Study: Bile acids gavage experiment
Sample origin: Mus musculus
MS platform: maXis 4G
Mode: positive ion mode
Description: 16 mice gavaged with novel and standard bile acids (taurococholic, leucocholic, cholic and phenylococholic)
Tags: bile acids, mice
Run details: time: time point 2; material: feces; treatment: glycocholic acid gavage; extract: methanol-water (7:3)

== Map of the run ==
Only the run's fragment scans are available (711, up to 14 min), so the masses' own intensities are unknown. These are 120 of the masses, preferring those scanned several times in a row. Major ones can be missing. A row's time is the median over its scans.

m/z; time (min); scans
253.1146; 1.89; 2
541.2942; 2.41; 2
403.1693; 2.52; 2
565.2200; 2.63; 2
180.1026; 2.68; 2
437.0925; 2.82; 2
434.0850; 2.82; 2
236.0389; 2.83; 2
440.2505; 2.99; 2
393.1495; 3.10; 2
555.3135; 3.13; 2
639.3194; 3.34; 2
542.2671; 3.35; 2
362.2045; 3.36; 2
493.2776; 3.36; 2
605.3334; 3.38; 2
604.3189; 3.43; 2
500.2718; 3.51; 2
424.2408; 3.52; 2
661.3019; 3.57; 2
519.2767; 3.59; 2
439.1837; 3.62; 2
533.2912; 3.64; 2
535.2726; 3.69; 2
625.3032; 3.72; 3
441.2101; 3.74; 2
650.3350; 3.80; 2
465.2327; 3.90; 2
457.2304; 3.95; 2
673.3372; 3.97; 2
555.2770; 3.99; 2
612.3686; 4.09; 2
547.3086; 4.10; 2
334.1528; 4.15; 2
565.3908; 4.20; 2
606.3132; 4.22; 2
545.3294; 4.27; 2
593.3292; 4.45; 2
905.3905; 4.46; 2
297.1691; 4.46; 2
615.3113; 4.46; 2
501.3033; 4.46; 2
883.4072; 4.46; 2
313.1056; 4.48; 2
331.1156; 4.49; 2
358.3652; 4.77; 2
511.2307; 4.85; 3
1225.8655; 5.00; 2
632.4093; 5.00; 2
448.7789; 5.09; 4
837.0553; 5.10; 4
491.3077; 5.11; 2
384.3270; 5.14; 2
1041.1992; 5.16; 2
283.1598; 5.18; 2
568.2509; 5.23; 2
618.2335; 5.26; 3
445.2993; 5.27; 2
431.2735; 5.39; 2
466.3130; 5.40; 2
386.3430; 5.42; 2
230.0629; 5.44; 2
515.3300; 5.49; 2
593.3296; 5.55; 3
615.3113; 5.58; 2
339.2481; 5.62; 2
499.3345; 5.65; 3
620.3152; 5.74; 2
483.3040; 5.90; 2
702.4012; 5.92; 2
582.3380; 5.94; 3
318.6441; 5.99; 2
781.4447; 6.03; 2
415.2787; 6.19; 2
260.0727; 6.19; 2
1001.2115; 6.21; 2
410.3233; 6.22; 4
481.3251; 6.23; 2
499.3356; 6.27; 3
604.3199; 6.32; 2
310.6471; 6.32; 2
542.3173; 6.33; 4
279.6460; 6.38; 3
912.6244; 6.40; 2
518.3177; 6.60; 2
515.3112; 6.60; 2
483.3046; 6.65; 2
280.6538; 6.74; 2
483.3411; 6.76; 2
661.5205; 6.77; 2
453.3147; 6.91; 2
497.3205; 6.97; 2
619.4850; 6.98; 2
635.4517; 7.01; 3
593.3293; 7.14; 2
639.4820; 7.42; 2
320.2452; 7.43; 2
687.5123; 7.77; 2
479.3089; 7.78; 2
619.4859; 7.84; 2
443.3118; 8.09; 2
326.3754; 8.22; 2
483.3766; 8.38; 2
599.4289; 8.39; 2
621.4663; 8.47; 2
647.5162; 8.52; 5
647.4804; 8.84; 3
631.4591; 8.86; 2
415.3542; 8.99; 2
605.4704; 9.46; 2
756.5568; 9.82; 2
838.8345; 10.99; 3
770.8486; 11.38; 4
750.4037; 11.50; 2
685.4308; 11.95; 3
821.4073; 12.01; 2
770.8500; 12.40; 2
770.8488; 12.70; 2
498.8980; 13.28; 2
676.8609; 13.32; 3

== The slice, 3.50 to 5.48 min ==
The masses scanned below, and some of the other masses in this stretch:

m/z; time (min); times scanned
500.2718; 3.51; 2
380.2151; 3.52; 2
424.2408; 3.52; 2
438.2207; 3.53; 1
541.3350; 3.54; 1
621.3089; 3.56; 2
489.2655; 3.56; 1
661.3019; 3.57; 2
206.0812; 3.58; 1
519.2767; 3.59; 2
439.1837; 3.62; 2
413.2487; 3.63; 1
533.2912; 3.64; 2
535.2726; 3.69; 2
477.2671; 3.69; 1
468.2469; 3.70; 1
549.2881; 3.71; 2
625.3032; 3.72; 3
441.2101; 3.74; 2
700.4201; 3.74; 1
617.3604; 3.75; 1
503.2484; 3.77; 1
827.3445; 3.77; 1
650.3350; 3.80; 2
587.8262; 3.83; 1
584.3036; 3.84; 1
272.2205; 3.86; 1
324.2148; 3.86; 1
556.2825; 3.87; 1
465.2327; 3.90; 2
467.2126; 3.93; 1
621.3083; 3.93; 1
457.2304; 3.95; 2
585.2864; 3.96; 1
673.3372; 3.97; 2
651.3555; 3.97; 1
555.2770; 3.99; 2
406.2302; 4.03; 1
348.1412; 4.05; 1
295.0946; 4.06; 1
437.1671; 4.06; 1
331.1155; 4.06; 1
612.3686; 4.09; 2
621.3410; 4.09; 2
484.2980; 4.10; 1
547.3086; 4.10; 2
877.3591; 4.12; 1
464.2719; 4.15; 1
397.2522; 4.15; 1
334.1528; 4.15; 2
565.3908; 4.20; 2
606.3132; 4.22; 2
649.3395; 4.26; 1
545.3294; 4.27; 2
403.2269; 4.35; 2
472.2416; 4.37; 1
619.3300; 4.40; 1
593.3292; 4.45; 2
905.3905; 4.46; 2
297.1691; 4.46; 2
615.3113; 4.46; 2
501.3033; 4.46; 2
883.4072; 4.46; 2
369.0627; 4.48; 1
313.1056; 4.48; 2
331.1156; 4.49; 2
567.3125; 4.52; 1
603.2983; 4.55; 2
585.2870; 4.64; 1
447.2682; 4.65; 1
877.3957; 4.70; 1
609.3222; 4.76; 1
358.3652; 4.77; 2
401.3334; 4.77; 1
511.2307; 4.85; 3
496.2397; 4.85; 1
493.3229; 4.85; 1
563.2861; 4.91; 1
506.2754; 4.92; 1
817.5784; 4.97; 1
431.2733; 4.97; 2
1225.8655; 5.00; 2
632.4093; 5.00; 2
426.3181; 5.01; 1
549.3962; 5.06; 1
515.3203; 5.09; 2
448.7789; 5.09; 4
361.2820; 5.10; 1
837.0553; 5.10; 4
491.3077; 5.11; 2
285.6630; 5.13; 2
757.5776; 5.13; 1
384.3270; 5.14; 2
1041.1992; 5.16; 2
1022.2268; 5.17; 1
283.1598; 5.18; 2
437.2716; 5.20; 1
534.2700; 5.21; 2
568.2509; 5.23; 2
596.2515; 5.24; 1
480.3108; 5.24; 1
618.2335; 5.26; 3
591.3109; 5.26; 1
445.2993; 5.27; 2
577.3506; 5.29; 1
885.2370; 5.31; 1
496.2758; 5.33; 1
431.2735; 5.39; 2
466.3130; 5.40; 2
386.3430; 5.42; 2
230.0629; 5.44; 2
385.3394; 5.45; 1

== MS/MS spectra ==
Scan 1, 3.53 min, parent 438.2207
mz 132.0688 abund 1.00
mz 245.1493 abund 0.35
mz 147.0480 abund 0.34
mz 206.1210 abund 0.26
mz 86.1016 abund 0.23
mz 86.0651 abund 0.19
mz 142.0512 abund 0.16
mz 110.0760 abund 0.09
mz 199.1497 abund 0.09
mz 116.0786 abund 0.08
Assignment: Best ion formula, uncertain: C21H32N3O7+.
Structure candidates, most likely first:
- 0.09 CC(C)CC(NC(=O)C(N)CC(CO)C(=O)O)C(=O)NC(Cc1ccccc1)C(=O)O as [M+H]+ (in silico)
- 0.03 Pyloricidin C, CC(C)CC(N)C(=O)NC(CO)C(O)C(O)C(O)C(=O)NC(CC(=O)O)c1ccccc1 as [M+H-H2O]+
- 0.88 something else
Peak formulas, by exact mass:
- m/z 245.1493 C11H21N2O4+
- m/z 199.1497 C15H19+
- m/z 142.0512 C6H8NO3+
- m/z 132.0688 C8H8N2+•

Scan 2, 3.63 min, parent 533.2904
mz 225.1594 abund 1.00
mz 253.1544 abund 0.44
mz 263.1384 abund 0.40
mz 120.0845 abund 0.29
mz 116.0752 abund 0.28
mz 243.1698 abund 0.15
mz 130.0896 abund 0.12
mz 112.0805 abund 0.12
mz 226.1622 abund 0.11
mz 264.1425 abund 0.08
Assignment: Ion C27H41N4O7+, likely [M+H]+ of C27H40N4O7; structure open.
Peak formulas, by exact mass:
- m/z 263.1384 C14H19N2O3+
- m/z 253.1544 C13H21N2O3+
- m/z 243.1698 C12H23N2O3+
- m/z 225.1594 C12H21N2O2+

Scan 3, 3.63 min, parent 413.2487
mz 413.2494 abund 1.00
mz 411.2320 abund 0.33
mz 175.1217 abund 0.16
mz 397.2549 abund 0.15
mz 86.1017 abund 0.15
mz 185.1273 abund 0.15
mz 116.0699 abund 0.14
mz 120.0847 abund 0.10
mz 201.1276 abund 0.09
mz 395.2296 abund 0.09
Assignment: Low-mass fragments fit 116.0699 C5H10NO2+. No confident formula. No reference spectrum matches.

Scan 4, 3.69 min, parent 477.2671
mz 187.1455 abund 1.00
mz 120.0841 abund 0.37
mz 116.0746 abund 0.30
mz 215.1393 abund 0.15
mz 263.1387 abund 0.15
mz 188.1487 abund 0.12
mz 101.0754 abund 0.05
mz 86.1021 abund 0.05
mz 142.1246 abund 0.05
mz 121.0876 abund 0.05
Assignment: Ion C24H37N4O6+, likely [M+H]+ of C24H36N4O6; structure open.
Structure candidates for C24H36N4O6 [M+H]+, most likely first:
- 0.13 CCC(C)C(NC(=O)C(N)C(C)O)C(=O)NC(Cc1ccccc1)C(=O)N1CCCC1C(=O)O (in silico)
- 0.08 CC(C)CC(NC(=O)C(N)C(C)O)C(=O)NC(Cc1ccccc1)C(=O)N1CCCC1C(=O)O (in silico)
- 0.79 something else
Peak formulas, by exact mass:
- m/z 263.1387 C14H19N2O3+
- m/z 215.1393 C10H19N2O3+
- m/z 187.1455 C9H19N2O2+

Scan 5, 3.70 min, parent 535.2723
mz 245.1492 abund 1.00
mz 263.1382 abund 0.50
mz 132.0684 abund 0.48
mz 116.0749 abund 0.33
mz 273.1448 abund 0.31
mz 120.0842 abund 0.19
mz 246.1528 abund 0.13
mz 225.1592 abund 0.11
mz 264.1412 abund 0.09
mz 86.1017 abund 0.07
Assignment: The ion is C26H39N4O8+.
Peak formulas, by exact mass:
- m/z 273.1448 C12H21N2O5+
- m/z 263.1382 C14H19N2O3+
- m/z 245.1492 C11H21N2O4+
- m/z 225.1592 C12H21N2O2+
- m/z 132.0684 C8H8N2+•

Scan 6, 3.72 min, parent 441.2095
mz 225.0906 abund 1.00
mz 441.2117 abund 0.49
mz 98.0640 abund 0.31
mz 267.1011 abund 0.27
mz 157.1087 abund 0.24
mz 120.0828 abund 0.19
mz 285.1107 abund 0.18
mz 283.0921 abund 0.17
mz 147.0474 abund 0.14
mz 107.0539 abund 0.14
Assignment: No confident formula. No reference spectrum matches.

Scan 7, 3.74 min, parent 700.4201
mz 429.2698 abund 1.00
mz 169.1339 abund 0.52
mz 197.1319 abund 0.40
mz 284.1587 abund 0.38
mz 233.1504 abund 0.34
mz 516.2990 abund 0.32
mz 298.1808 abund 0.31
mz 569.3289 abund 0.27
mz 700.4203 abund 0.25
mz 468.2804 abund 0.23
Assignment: Best ion formula, uncertain: C32H58N7O10+.
Peak formulas, by exact mass:
- m/z 700.4203 C32H58N7O10+ precursor
- m/z 298.1808 C19H24NO2+
- m/z 197.1319 C15H17+
- m/z 169.1339 C9H17N2O+

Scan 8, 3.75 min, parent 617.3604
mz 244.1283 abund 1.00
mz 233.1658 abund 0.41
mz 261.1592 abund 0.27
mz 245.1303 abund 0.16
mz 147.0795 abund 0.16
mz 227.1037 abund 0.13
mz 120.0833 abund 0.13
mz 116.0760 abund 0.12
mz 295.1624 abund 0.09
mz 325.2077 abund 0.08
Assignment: Best ion formula, uncertain: C31H49N6O7+.
Structure candidates for C31H48N6O7 [M+H]+, most likely first:
- 0.09 CC(C)CC(NC(=O)C(N)Cc1ccccc1)C(=O)NC(CC(C)C)C(=O)N1CCCC1C(=O)NC(CCC(N)=O)C(=O)O (in silico)
- 0.03 CC(C)CC(N)C(=O)NC(CC(C)C)C(=O)NC(Cc1ccccc1)C(=O)N1CCCC1C(=O)NC(CCC(N)=O)C(=O)O (in silico)
- 0.88 something else
Peak formulas, by exact mass:
- m/z 325.2077 C12H29N4O6+
- m/z 295.1624 C10H23N4O6+
- m/z 261.1592 C15H21N2O2+
- m/z 233.1658 C14H21N2O+

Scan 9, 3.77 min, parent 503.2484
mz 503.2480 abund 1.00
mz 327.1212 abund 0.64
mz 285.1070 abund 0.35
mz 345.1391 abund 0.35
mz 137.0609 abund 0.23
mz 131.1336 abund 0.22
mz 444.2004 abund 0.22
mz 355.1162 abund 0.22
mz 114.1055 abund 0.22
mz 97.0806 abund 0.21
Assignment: No confident formula. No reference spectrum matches.

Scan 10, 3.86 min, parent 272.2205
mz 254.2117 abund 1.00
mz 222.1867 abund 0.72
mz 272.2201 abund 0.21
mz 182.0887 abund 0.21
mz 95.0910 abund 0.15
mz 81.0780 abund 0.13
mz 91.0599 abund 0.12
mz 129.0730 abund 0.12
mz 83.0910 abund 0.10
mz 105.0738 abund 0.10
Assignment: Ion C15H30NO3+, likely [M+H]+ of C15H29NO3; structure open.
Peak formulas, by exact mass:
- m/z 272.2201 C15H30NO3+ precursor
- m/z 254.2117 C15H28NO2+
- m/z 222.1867 C14H24NO+

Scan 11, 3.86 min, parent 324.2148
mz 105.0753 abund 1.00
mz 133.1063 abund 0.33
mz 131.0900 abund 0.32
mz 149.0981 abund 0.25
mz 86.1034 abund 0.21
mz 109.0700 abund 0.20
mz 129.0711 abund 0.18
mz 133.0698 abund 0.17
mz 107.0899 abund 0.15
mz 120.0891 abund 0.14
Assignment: Ion C18H30NO4+, likely [M+H]+ of C18H29NO4; structure open. Much of the strong signal is not assigned to this ion.

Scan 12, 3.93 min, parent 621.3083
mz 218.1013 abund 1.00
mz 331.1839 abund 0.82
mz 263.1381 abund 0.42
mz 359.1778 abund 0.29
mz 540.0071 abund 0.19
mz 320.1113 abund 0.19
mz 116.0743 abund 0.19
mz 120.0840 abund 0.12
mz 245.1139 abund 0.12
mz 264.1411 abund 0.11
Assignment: Ion C30H45N4O10+, likely [M+H]+ of C30H44N4O10; structure open.
Peak formulas, by exact mass:
- m/z 359.1778 C11H27N4O9+
- m/z 331.1839 C10H27N4O8+
- m/z 263.1381 C14H19N2O3+
- m/z 245.1139 C10H17N2O5+

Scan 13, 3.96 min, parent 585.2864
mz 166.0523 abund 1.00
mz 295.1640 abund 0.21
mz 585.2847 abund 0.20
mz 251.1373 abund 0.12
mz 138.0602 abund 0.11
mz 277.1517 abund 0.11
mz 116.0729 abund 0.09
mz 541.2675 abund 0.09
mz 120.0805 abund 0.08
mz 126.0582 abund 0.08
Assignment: Low-mass fragments fit 120.0805 C8H10N+. No confident formula. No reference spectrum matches.

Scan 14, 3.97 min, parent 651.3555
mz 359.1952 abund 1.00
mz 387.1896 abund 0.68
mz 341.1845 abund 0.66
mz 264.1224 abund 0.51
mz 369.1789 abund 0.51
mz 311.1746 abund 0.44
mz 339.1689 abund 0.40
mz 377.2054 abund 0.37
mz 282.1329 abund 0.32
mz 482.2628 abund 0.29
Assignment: Ion C32H51N4O10+, likely [M+H]+ of C32H50N4O10; structure open.
Structure candidates for C32H50N4O10 [M+H]+, most likely first:
- 0.18 CC(C)CC(NC(=O)C(Cc1ccccc1)NCC(=O)C(O)C(O)C(O)CO)C(=O)NC(CC(C)C)C(=O)N1CCCC1C(=O)O (in silico)
- 0.82 something else
Peak formulas, by exact mass:
- m/z 311.1746 C19H23N2O2+
- m/z 282.1329 C14H20NO5+
- m/z 264.1224 C14H18NO4+

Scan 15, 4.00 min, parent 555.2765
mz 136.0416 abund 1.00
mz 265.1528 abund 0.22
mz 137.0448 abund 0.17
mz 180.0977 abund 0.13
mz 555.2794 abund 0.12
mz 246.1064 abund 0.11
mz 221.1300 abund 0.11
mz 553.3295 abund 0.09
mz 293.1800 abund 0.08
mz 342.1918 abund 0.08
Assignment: No confident formula. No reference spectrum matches.

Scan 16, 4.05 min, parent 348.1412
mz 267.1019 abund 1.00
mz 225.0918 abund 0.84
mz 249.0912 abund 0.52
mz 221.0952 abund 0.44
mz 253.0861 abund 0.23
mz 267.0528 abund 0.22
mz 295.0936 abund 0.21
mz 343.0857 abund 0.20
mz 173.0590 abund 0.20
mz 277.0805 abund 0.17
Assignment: Ion C18H22NO6+, likely [M+NH4]+ of C18H18O6; structure open.
Peak formulas, by exact mass:
- m/z 267.1019 C17H15O3+
- m/z 253.0861 C16H13O3+
- m/z 249.0912 C17H13O2+
- m/z 225.0918 C15H13O2+
- m/z 221.0952 C16H13O+
- m/z 173.0590 C11H9O2+

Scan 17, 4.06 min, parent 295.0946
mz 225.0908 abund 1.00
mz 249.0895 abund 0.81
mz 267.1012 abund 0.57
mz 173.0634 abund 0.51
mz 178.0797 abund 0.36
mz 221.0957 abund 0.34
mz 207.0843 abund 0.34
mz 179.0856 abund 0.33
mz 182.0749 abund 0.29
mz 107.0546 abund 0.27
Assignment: Comes out with scan 16, and together they fit one molecule, C18H18O6, as [M+NH4]+ there and [M+H-2H2O]+ here. So this ion is probably C18H15O4+.
Peak formulas, by exact mass:
- m/z 267.1012 C17H15O3+
- m/z 249.0895 C17H13O2+
- m/z 225.0908 C15H13O2+
- m/z 221.0957 C16H13O+
- m/z 179.0856 C14H11+

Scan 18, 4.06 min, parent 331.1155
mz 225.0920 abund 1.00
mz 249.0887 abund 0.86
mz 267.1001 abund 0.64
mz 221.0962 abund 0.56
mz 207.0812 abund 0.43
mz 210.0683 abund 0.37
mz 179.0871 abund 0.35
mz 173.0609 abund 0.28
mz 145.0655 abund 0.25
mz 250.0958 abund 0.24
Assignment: Comes out with scan 16, and together they fit one molecule, C18H18O6, as [M+NH4]+ there and [M+H]+ here. The ion is then C18H19O6+.
Peak formulas, by exact mass:
- m/z 267.1001 C17H15O3+
- m/z 225.0920 C15H13O2+
- m/z 221.0962 C16H13O+
- m/z 210.0683 C14H10O2+•
- m/z 207.0812 C15H11O+
- m/z 179.0871 C14H11+
- m/z 173.0609 C11H9O2+
- m/z 145.0655 C10H9O+

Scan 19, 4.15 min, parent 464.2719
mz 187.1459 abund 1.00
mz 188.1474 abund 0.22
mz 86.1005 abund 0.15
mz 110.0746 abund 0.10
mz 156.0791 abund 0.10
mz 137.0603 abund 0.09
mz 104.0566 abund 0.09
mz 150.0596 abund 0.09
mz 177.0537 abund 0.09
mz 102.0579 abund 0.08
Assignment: Best ion formula, uncertain: C24H38N3O6+.

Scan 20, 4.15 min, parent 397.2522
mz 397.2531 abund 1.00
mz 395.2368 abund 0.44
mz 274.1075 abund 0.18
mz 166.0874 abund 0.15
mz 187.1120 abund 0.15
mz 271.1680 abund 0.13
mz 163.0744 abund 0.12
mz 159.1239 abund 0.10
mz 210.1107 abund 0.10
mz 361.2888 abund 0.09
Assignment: No confident formula. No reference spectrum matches.

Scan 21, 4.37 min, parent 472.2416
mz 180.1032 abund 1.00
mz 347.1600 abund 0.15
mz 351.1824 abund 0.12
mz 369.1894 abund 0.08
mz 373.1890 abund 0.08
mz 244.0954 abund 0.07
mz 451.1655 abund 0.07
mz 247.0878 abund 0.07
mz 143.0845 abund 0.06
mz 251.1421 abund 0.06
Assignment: Best ion formula, uncertain: C25H34N3O6+.
Peak formulas, by exact mass:
- m/z 351.1824 C19H27O6+
- m/z 347.1600 C18H23N2O5+
- m/z 247.0878 C16H11N2O+
- m/z 180.1032 C10H14NO2+
- m/z 143.0845 C11H11+

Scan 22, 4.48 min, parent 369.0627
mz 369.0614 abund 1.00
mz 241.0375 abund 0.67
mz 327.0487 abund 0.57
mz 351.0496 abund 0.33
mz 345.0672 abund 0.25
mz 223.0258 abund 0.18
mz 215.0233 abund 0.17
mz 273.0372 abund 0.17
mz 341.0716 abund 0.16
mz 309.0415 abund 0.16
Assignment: Losses from the precursor: CO to 341.0716. No confident formula. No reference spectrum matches.

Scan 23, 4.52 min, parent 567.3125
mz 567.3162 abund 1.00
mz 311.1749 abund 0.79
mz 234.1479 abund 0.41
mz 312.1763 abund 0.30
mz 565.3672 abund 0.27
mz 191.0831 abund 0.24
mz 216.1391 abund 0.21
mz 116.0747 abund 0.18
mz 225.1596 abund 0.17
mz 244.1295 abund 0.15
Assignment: No confident formula. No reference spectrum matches.

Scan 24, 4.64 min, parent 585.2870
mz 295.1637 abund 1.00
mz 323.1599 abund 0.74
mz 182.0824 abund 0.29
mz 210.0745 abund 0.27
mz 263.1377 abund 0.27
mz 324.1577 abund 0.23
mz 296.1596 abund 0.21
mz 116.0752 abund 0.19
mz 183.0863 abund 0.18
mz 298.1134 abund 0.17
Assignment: Ion C30H41N4O8+, likely [M+H]+ of C30H40N4O8; structure open. This scan alone may not settle the call.
Peak formulas, by exact mass:
- m/z 323.1599 C16H23N2O5+
- m/z 296.1596 C14H22N3O4+
- m/z 263.1377 C14H19N2O3+
- m/z 183.0863 C6H15O6+
- m/z 182.0824 C9H12NO3+

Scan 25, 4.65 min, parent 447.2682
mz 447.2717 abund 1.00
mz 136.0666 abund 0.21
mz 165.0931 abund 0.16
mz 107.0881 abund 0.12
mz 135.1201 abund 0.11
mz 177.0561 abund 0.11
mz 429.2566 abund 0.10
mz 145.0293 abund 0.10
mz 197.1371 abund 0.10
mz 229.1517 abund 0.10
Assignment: Best ion formula, uncertain: C24H40NaO6+. Another ion of the same compound would help confirm this.

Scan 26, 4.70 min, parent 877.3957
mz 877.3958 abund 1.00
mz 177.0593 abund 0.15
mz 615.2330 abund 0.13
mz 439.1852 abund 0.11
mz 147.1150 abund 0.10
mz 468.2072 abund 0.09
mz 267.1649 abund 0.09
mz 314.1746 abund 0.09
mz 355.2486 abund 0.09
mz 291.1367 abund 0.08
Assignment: Best ion formula, uncertain: C42H66N2NaO12S2+. Another ion of the same compound would help confirm this.
Peak formulas, by exact mass:
- m/z 177.0593 C7H13O3S+

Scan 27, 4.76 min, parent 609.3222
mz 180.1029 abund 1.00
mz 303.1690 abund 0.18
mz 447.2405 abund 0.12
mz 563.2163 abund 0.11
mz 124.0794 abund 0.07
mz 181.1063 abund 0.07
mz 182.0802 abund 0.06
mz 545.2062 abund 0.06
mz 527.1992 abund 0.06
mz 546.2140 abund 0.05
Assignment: Ion C33H45N4O7+, likely [M+H]+ of C33H44N4O7; structure open.
Peak formulas, by exact mass:
- m/z 180.1029 C10H14NO2+

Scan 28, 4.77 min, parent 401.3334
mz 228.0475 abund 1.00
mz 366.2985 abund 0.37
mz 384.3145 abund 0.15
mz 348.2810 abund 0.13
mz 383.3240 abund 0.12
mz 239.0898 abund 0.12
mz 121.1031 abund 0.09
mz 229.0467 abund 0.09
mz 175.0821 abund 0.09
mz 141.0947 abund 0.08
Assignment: Losses from the precursor: H2O to 383.3240, H2O + NH3 to 366.2985. No confident formula. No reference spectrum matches.

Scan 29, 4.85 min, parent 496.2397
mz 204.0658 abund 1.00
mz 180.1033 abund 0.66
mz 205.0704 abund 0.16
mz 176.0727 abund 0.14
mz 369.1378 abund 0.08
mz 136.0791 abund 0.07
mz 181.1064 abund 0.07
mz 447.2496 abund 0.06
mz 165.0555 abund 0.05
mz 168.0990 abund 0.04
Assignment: Best ion formula, uncertain: C27H34N3O6+.
Peak formulas, by exact mass:
- m/z 204.0658 C11H10NO3+
- m/z 180.1033 C10H14NO2+
- m/z 168.0990 C4H14N3O4+
- m/z 165.0555 C9H9O3+

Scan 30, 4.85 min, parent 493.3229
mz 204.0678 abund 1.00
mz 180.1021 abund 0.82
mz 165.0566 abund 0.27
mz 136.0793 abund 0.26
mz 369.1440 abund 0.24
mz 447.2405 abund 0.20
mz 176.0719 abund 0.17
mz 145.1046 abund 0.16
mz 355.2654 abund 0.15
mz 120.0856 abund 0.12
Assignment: Best ion formula, uncertain: C27H45N2O6+. This scan alone may not settle the call.
Peak formulas, by exact mass:
- m/z 355.2654 C24H35O2+
- m/z 204.0678 C14H8N2+•
- m/z 180.1021 C10H14NO2+
- m/z 176.0719 C10H10NO2+
- m/z 165.0566 C12H7N+•

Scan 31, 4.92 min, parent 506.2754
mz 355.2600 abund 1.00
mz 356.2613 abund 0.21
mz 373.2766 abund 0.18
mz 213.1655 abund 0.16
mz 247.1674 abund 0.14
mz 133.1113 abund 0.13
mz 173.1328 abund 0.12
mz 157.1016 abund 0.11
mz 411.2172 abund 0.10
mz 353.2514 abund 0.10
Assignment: Ion C24H44NO8S+, likely [M+NH4]+ of C24H40O8S; structure open.

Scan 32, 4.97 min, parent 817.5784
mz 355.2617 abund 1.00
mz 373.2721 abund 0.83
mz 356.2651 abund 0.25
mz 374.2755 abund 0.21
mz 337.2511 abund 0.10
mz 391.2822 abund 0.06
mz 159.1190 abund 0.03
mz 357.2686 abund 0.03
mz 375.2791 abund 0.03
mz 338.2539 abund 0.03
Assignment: The ion is C48H81O10+.
Peak formulas, by exact mass:
- m/z 391.2822 C24H39O4+
- m/z 373.2721 C24H37O3+
- m/z 355.2617 C24H35O2+
- m/z 337.2511 C24H33O+

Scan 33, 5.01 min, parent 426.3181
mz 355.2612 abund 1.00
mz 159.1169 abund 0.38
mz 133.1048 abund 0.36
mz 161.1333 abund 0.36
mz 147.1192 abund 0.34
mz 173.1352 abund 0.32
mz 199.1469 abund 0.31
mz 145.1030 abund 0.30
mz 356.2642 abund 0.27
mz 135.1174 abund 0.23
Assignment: Tentatively Muricholic acid, CC(CCC(=O)O)C1CCC2C3C(O)C(O)C4CC(O)CCC4(C)C3CCC12C (C24H40O5, [M+NH4]+). Class: Steroids and steroid derivatives.
Structure candidates for C24H40O5 [M+NH4]+, most likely first:
- 0.69 Muricholic acid, CC(CCC(=O)O)C1CCC2C3C(O)C(O)C4CC(O)CCC4(C)C3CCC12C
- 0.05 CC(CCC(=O)O)C1CCC2C3C(O)CC4CC(O)CCC4(C)C3C(O)CC12C
- 0.26 something else
Peak formulas, by exact mass:
- m/z 355.2612 C24H35O2+
- m/z 199.1469 C15H19+
- m/z 161.1333 C12H17+
- m/z 159.1169 C12H15+
- m/z 135.1174 C10H15+

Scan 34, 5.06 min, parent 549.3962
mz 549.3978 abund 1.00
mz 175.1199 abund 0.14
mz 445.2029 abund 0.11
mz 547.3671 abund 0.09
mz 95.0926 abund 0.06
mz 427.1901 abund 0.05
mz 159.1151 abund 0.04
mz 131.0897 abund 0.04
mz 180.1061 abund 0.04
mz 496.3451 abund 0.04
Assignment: The ion is C30H53N4O5+. This scan alone may not settle the call.

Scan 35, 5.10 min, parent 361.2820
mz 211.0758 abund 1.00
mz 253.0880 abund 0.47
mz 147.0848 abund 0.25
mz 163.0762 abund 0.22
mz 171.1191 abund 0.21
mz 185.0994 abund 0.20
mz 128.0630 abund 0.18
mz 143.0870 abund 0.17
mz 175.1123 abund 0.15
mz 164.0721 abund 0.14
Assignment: Low-mass fragments fit 143.0870 C11H11+. No confident formula. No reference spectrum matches.

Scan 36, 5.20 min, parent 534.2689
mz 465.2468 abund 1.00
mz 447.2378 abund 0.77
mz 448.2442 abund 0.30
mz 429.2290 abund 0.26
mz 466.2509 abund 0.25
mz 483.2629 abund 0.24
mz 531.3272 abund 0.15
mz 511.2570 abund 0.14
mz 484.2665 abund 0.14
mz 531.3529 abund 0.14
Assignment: Formula candidates: C25H44NO9S+, score 0.17. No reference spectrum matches.

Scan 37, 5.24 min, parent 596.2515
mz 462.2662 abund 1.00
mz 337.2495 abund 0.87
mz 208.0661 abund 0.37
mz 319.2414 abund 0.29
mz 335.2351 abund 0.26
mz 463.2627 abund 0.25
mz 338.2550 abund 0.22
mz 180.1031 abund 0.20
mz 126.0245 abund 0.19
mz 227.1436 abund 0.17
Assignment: [M+H]+ of C26H45NO10S2; a weak lead is 3-Sulfocholyltaurine, CC(CCC(=O)NCCS(=O)(=O)O)C1CCC2C3C(O)CC4CC(OS(=O)(=O)O)CCC4(C)C3CC(O)C12C or something close to it. Class: Steroids and steroid derivatives.
Structure candidates for C26H45NO10S2 [M+H]+, most likely first:
- 0.40 3-Sulfocholyltaurine, CC(CCC(=O)NCCS(=O)(=O)O)C1CCC2C3C(O)CC4CC(OS(=O)(=O)O)CCC4(C)C3CC(O)C12C
- 0.13 CC(CCC(=O)NCCS(=O)(=O)O)C1CCC2C3C(OS(=O)(=O)O)CC4CC(O)CCC4(C)C3CC(O)C12C
- 0.06 CC(CCC(=O)NCCS(=O)(=O)O)C1CCC2C3C(OS(=O)(=O)O)C(O)C4CC(O)CCC4(C)C3CCC12C
- 0.41 something else
Peak formulas, by exact mass:
- m/z 335.2351 C24H31O+
- m/z 319.2414 C24H31+
- m/z 227.1436 C16H19O+
- m/z 180.1031 C10H14NO2+

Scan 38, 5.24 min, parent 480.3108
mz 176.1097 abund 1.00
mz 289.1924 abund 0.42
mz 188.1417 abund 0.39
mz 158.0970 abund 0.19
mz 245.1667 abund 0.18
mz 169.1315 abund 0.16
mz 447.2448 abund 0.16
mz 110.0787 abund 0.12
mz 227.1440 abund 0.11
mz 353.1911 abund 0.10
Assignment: Best ion formula, uncertain: C27H46NO4S+. This scan alone may not settle the call.
Peak formulas, by exact mass:
- m/z 227.1440 C16H19O+
- m/z 176.1097 C8H18NOS+
- m/z 158.0970 C11H12N+

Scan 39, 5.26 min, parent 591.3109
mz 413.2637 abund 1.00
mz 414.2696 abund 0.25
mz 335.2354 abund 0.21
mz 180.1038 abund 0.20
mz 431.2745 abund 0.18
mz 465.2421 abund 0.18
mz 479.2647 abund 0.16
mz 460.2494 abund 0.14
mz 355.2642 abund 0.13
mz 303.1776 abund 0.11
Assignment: Best ion formula, uncertain: C30H48NaO10+.
Peak formulas, by exact mass:
- m/z 431.2745 C24H40NaO5+
- m/z 413.2637 C24H38NaO4+
- m/z 355.2642 C24H35O2+
- m/z 335.2354 C22H32NaO+
- m/z 303.1776 C13H28NaO6+

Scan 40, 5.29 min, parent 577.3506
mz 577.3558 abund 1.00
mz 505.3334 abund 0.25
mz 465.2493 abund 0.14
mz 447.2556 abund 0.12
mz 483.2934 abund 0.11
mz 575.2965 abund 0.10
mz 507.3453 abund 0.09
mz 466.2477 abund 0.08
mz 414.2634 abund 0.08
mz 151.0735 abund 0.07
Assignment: No confident formula. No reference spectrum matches.

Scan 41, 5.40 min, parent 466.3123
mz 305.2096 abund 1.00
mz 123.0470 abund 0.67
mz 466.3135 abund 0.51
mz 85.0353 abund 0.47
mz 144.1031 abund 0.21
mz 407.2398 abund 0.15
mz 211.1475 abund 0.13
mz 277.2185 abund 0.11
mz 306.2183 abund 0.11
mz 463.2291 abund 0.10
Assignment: Ion C26H44NO6+, likely [M+H]+ of C26H43NO6; structure open.
Structure candidates for C26H43NO6 [M+H]+, most likely first:
- 0.18 C[N+](C)(C)CC(CC(=O)[O-])OC(=O)CCCCCCCCCCCCc1cc(O)cc(O)c1 (in silico)
- 0.82 something else
Peak formulas, by exact mass:
- m/z 466.3135 C26H44NO6+ precursor
- m/z 306.2183 C19H30O3+•
- m/z 305.2096 C19H29O3+
- m/z 277.2185 C18H29O2+
- m/z 211.1475 C16H19+
- m/z 144.1031 C7H14NO2+

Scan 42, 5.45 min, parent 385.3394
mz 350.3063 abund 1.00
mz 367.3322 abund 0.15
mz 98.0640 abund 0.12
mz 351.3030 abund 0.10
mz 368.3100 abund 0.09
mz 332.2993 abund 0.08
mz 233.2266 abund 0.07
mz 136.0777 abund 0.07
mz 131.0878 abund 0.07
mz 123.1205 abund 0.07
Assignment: The ion is C22H45N2O3+.
Peak formulas, by exact mass:
- m/z 367.3322 C22H43N2O2+
- m/z 351.3030 C21H39N2O2+
- m/z 350.3063 C22H40NO2+

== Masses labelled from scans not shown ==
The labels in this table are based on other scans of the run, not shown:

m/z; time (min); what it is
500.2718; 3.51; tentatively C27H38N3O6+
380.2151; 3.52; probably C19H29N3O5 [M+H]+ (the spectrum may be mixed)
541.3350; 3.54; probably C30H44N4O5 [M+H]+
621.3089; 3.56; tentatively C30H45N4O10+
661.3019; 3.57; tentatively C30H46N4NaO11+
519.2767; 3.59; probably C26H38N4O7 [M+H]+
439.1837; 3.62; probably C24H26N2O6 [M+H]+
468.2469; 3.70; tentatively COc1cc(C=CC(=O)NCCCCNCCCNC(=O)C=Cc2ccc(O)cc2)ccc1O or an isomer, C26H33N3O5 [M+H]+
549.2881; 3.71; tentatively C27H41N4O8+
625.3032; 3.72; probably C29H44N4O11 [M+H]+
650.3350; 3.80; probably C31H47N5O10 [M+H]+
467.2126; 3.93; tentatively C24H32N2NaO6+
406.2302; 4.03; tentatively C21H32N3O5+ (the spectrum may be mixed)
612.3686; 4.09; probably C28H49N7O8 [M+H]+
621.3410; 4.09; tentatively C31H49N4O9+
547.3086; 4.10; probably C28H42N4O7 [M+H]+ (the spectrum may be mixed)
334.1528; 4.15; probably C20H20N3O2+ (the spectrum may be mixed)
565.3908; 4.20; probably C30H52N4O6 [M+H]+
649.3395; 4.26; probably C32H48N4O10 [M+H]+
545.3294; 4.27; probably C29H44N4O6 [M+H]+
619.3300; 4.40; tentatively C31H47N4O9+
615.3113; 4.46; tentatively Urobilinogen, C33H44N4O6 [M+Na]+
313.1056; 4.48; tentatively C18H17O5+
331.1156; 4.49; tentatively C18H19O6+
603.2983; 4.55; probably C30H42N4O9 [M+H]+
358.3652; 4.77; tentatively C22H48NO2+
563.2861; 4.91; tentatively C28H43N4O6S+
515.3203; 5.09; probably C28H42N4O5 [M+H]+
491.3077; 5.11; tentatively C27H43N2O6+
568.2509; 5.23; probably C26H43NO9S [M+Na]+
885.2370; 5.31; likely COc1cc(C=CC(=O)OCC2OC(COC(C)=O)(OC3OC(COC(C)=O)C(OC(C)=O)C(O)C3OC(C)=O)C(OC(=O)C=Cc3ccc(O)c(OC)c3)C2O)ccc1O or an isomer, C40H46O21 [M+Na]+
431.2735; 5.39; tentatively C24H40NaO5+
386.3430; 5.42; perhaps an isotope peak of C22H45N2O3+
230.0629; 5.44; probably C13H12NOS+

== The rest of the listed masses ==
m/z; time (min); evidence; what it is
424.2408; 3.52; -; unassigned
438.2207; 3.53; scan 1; tentatively C21H32N3O7+
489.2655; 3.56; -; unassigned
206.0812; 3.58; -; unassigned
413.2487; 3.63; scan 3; unassigned
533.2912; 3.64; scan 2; probably C27H40N4O7 [M+H]+
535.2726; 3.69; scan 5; C26H39N4O8+
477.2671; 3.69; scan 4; probably C24H36N4O6 [M+H]+
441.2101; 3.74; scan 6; unassigned
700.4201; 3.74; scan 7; tentatively C32H58N7O10+
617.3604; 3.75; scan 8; tentatively C31H49N6O7+
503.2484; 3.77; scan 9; unassigned
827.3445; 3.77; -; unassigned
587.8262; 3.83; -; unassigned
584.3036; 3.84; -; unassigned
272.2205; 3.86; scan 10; probably C15H29NO3 [M+H]+
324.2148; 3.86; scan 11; probably C18H29NO4 [M+H]+ (the spectrum may be mixed)
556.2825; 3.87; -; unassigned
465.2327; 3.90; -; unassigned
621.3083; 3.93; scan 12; probably C30H44N4O10 [M+H]+
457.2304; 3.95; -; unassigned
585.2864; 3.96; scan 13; unassigned
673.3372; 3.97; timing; probably [M+Na]+ of the molecule that gives 651.3555 (C32H50N4O10)
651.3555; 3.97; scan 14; probably C32H50N4O10 [M+H]+
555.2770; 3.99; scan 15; unassigned
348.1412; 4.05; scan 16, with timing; probably [M+NH4]+ of the molecule that gives 331.1155 (C18H18O6)
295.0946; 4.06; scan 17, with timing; probably [M+H-2H2O]+ of the molecule that gives 331.1155 (C18H18O6)
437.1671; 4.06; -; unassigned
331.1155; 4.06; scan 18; probably C18H18O6 [M+H]+
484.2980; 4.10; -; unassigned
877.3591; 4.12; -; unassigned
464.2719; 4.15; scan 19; tentatively C24H38N3O6+
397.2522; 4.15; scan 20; unassigned
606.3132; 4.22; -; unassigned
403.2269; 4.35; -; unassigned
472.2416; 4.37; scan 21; tentatively C25H34N3O6+
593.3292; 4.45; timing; probably [M+H]+ of the molecule that gives 615.3113 (tentatively Urobilinogen)
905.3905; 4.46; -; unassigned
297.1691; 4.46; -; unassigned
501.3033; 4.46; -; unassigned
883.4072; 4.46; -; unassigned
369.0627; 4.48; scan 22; unassigned
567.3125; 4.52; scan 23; unassigned
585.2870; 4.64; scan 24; probably C30H40N4O8 [M+H]+
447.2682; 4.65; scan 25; tentatively C24H40NaO6+
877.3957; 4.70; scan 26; tentatively C42H66N2NaO12S2+
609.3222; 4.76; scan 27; probably C33H44N4O7 [M+H]+
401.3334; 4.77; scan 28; unassigned
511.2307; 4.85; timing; probably [M+Na]+ of the molecule that gives 506.2754 (C24H40O8S)
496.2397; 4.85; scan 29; tentatively C27H34N3O6+
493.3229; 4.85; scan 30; tentatively C27H45N2O6+
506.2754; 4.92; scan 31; probably C24H40O8S [M+NH4]+
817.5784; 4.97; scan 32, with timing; probably [2M+H]+ of the molecule that gives 426.3181 (tentatively Muricholic acid)
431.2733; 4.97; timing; probably [M+Na]+ of the molecule that gives 426.3181 (tentatively Muricholic acid)
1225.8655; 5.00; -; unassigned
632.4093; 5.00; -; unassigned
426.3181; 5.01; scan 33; tentatively Muricholic acid, C24H40O5 [M+NH4]+
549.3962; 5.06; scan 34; probably C30H53N4O5+
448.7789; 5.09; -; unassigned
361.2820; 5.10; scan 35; unassigned
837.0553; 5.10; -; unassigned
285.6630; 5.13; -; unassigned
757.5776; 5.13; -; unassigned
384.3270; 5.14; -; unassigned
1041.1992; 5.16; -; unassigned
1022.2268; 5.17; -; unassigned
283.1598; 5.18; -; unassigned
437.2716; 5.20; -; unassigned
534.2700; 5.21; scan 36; unassigned
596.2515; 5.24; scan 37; tentatively 3-Sulfocholyltaurine or an isomer, C26H45NO10S2 [M+H]+
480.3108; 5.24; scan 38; tentatively C27H46NO4S+
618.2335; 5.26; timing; probably [M+Na]+ of the molecule that gives 596.2515 (tentatively 3-Sulfocholyltaurine or an isomer)
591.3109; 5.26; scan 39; tentatively C30H48NaO10+
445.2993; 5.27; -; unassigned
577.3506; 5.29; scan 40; unassigned
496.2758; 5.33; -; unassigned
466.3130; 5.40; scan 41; probably C26H43NO6 [M+H]+
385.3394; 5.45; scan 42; C22H45N2O3+

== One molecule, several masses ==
- At 3.97 min, 2 masses probably come from one molecule, C32H50N4O10: 651.3555 [M+H]+ and 673.3372 [M+Na]+.
- At 4.06 min, 3 masses probably come from one molecule, C18H18O6: 331.1155 [M+H]+, 348.1412 [M+NH4]+ and 295.0946 [M+H-2H2O]+.
- At 4.46 min, 2 masses probably come from one molecule, tentatively Urobilinogen (C33H44N4O6): 615.3113 [M+Na]+ and 593.3292 [M+H]+.
- At 4.92 min, 2 masses probably come from one molecule, C24H40O8S: 506.2754 [M+NH4]+ and 511.2307 [M+Na]+.
- At 5.01 min, 3 masses probably come from one molecule, tentatively Muricholic acid (C24H40O5): 426.3181 [M+NH4]+, 431.2733 [M+Na]+ and 817.5784 [2M+H]+.
- At 5.24 min, 2 masses probably come from one molecule, tentatively 3-Sulfocholyltaurine or an isomer (C26H45NO10S2): 596.2515 [M+H]+ and 618.2335 [M+Na]+.